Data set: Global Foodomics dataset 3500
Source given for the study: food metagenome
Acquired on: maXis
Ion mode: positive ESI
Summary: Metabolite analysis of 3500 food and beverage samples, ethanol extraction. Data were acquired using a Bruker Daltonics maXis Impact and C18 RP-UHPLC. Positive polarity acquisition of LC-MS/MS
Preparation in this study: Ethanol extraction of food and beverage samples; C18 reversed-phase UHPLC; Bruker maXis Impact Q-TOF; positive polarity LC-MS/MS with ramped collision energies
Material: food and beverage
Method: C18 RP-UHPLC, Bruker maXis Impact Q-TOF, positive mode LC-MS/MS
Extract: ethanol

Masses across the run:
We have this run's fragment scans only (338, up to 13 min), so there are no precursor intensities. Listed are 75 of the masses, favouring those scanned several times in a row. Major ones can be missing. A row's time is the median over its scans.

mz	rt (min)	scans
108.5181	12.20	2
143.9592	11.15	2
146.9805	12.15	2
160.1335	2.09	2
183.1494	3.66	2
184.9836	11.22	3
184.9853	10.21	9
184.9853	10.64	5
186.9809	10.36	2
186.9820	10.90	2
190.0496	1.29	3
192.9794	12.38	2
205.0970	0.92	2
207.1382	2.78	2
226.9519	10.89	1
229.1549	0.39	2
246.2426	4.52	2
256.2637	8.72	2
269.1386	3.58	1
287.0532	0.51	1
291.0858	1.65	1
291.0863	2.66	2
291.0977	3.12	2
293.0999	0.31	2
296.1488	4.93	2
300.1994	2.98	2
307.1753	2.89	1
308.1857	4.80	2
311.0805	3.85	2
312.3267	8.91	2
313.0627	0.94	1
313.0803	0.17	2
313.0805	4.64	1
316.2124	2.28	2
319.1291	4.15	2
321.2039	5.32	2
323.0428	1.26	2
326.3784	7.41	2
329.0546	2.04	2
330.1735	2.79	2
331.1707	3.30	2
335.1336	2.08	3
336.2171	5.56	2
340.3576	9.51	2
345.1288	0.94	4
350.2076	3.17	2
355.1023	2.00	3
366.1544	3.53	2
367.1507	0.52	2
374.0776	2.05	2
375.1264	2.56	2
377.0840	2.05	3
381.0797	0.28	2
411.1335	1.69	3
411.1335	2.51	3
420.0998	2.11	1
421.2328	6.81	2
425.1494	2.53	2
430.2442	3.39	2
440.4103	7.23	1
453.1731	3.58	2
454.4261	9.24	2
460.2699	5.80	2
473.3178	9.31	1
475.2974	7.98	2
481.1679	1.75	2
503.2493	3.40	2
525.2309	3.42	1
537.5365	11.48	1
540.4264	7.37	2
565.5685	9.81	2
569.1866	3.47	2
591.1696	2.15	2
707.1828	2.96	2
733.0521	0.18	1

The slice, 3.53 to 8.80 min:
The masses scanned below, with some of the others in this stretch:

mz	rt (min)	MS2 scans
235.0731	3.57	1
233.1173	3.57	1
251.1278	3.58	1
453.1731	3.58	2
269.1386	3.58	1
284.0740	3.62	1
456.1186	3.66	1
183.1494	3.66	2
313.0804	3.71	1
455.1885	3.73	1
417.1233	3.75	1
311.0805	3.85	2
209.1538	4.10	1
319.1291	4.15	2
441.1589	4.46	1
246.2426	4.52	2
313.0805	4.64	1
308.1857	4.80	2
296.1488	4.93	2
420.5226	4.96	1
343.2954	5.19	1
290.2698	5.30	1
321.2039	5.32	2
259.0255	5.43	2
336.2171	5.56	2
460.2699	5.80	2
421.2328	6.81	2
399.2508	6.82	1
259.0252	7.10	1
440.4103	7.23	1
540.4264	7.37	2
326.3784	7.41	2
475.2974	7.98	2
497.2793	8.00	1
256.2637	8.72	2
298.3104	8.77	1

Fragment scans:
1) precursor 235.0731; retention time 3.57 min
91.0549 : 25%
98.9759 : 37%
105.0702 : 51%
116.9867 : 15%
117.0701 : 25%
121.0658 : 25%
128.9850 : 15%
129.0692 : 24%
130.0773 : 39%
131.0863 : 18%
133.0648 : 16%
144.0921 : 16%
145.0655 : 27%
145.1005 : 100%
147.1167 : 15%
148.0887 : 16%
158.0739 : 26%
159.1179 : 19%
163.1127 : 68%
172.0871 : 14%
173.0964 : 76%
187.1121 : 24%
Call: By mass alone: 172.0871 C10H10N3+, 117.0701 C9H9+, 105.0702 C8H9+, 91.0549 C7H7+.

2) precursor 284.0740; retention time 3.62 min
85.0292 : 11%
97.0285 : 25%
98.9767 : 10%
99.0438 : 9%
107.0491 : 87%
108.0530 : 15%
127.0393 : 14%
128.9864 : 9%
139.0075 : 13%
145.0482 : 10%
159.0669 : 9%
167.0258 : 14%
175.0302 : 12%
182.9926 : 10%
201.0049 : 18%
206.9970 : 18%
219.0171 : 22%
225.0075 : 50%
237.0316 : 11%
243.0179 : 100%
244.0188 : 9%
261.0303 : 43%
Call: Reads as metal adduct ion. Confidence 0.55.

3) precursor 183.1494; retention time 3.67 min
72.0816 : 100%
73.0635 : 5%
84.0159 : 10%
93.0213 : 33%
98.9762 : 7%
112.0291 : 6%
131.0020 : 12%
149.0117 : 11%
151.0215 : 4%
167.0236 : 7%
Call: Ion formula probably C10H19N2O+. Confidence 0.79.

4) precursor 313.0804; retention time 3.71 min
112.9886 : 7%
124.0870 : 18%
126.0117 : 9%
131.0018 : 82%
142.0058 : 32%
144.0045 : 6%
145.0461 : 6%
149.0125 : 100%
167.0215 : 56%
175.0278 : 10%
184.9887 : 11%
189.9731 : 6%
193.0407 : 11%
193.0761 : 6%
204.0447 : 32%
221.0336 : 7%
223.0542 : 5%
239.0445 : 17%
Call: Reads as metal adduct ion. Confidence 0.83.

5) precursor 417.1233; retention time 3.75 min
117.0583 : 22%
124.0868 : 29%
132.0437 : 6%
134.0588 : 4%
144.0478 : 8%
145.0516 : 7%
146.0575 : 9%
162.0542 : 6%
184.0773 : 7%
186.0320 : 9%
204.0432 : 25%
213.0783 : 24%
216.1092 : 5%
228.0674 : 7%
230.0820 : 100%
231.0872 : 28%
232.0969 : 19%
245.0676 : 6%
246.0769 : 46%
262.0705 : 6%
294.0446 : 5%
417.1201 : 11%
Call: Likely formula C19H20N4O5S ([M+H]+, ion C19H21N4O5S+). Confidence 0.76. Class: Benzene and substituted derivatives.

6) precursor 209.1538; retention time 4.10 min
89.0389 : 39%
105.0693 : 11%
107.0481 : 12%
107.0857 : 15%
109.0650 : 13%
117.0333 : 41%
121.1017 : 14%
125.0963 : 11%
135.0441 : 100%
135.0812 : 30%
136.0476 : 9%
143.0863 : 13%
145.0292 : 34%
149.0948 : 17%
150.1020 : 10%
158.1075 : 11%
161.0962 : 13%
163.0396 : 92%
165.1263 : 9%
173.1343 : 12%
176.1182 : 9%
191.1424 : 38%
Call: Precursor loses H2O to 191.1424. Likely formula C13H20O2 ([M+H]+, ion C13H21O2+). Some main peaks are unassigned, so the spectrum may be mixed.

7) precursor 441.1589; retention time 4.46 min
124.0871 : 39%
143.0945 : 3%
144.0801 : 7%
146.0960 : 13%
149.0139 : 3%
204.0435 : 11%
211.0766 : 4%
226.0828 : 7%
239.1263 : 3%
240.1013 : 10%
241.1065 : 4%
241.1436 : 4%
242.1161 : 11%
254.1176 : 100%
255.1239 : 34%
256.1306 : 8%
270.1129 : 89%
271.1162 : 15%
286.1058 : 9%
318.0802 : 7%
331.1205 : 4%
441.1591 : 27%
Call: Likely formula C22H24N4O4S ([M+H]+, ion C22H25N4O4S+). Confidence 0.72.

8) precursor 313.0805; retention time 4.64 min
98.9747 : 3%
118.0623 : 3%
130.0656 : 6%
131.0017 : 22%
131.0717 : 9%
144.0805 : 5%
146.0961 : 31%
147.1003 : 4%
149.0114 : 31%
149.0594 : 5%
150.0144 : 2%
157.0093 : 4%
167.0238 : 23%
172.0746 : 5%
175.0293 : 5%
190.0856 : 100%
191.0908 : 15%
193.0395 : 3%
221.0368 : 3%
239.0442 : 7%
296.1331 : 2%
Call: Reads as metal adduct ion. This scan alone may not settle the call. Confidence 0.81.

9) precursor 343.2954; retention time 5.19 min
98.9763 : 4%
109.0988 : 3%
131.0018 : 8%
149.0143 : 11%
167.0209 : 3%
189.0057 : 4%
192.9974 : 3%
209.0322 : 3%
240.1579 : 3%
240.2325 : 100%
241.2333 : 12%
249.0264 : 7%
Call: Ion formula C19H39N2O3+; adduct and structure open. Confidence 0.98. Class: Carboxylic acids and derivatives. This scan alone may not settle the call.

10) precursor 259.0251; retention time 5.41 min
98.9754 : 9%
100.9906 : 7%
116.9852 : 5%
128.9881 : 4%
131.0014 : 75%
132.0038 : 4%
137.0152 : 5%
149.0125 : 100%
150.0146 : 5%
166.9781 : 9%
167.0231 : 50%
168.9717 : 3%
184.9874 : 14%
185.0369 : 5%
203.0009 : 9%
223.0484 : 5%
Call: Reads as metal adduct ion. Confidence 0.82.

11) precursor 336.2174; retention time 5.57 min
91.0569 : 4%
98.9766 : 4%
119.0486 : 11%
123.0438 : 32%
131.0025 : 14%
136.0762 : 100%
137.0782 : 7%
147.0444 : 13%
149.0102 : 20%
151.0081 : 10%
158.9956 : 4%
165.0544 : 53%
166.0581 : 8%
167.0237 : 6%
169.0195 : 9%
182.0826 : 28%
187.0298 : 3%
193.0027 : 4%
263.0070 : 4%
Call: Likely C10:0 N-Acyl Tyrosine, CCCCCCCCCC(=O)NC(Cc1ccc(O)cc1)C(=O)O (C19H29NO4, [M+H]+). This scan alone may not settle the call. Confidence 0.80.
Structure candidates for C19H29NO4 [M+H]+, most likely first:
  C10:0 N-Acyl Tyrosine, CCCCCCCCCC(=O)NC(Cc1ccc(O)cc1)C(=O)O 0.80
  other 0.20

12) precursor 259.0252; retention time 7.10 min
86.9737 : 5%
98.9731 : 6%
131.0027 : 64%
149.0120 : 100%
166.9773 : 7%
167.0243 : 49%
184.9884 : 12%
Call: Reads as metal adduct ion. Confidence 0.82.

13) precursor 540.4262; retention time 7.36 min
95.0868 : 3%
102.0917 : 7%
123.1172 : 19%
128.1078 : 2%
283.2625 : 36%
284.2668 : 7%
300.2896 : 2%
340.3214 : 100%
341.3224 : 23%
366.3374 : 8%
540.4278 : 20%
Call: Likely formula C31H57NO6 ([M+H]+, ion C31H58NO6+). Confidence 0.81. Class: Fatty Acyls.
Structure candidates for C31H57NO6 [M+H]+, most likely first:
  CCCCCCCCCCCCCCCC(=O)OCCN1C(C)(C)CC(OC(=O)CCC(=O)O)CC1(C)C (in silico) 0.23
  other 0.77

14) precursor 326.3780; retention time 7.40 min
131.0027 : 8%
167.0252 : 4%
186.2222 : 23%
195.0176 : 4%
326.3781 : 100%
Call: Tentatively Didecyl-dimethylammonium, CCCCCCCCCC[N+](C)(C)CCCCCCCCCC or a related isomer (C22H48N, [M]+). Confidence 0.68.

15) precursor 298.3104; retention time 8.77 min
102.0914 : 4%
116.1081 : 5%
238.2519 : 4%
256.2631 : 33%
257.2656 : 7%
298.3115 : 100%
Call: Precursor loses C3H6 to 256.2631. Likely formula C19H39NO ([M+H]+, ion C19H40NO+). Confidence 0.99.
Structure candidates for C19H39NO [M+H]+, most likely first:
  Hexadecanoic acid propylamide, CCCCCCCCCCCCCCCC(=O)NCCC 0.15
  Palmitoylisopropylamide, CCCCCCCCCCCCCCCC(=O)NC(C)C 0.09
  other 0.76

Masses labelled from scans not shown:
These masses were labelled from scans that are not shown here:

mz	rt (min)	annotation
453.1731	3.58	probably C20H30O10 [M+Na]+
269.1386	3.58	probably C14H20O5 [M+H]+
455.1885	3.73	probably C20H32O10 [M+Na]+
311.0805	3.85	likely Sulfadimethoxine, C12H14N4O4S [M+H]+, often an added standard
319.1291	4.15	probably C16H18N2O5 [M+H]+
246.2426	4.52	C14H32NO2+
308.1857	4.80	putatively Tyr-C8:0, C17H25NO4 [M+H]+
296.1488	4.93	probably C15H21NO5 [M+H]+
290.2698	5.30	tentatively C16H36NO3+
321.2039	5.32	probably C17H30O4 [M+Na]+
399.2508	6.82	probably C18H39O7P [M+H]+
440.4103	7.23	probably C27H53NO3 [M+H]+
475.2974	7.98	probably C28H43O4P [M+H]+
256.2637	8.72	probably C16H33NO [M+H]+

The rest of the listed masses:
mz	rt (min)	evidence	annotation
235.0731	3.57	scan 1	unknown
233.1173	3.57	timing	probably [M+H-2H2O]+ of the molecule that gives 269.1386 (C14H20O5)
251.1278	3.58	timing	probably [M+H-H2O]+ of the molecule that gives 269.1386 (C14H20O5)
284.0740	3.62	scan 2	probably a metal adduct ion
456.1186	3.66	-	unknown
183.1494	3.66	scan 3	tentatively C10H19N2O+
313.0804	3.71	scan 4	probably a metal adduct ion
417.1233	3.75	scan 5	probably C19H20N4O5S [M+H]+
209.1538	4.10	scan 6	probably C13H20O2 [M+H]+ (the spectrum may be mixed)
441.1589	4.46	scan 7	probably C22H24N4O4S [M+H]+
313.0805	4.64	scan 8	probably a metal adduct ion
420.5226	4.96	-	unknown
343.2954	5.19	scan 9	probably C19H39N2O3+
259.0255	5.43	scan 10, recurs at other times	probably a metal adduct ion (perhaps background, or a peak's tail)
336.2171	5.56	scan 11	likely C10:0 N-Acyl Tyrosine, C19H29NO4 [M+H]+
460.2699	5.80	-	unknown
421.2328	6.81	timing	probably [M+Na]+ of the molecule that gives 399.2508 (C18H39O7P)
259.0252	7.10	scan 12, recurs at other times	probably a metal adduct ion (perhaps background, or a peak's tail)
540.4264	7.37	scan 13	probably C31H57NO6 [M+H]+
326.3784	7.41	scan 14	tentatively Didecyl-dimethylammonium or an isomer, C22H48N [M]+, usually a lab contaminant
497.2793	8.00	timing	probably [M+Na]+ of the molecule that gives 475.2974 (C28H43O4P)
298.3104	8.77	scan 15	probably C19H39NO [M+H]+

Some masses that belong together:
- At 3.58 min, 3 masses probably come from one molecule, C14H20O5: 269.1386 [M+H]+, 251.1278 [M+H-H2O]+ and 233.1173 [M+H-2H2O]+.
- At 6.82 min, 2 masses probably come from one molecule, C18H39O7P: 399.2508 [M+H]+ and 421.2328 [M+Na]+.
- At 7.98 min, 2 masses probably come from one molecule, C28H43O4P: 475.2974 [M+H]+ and 497.2793 [M+Na]+.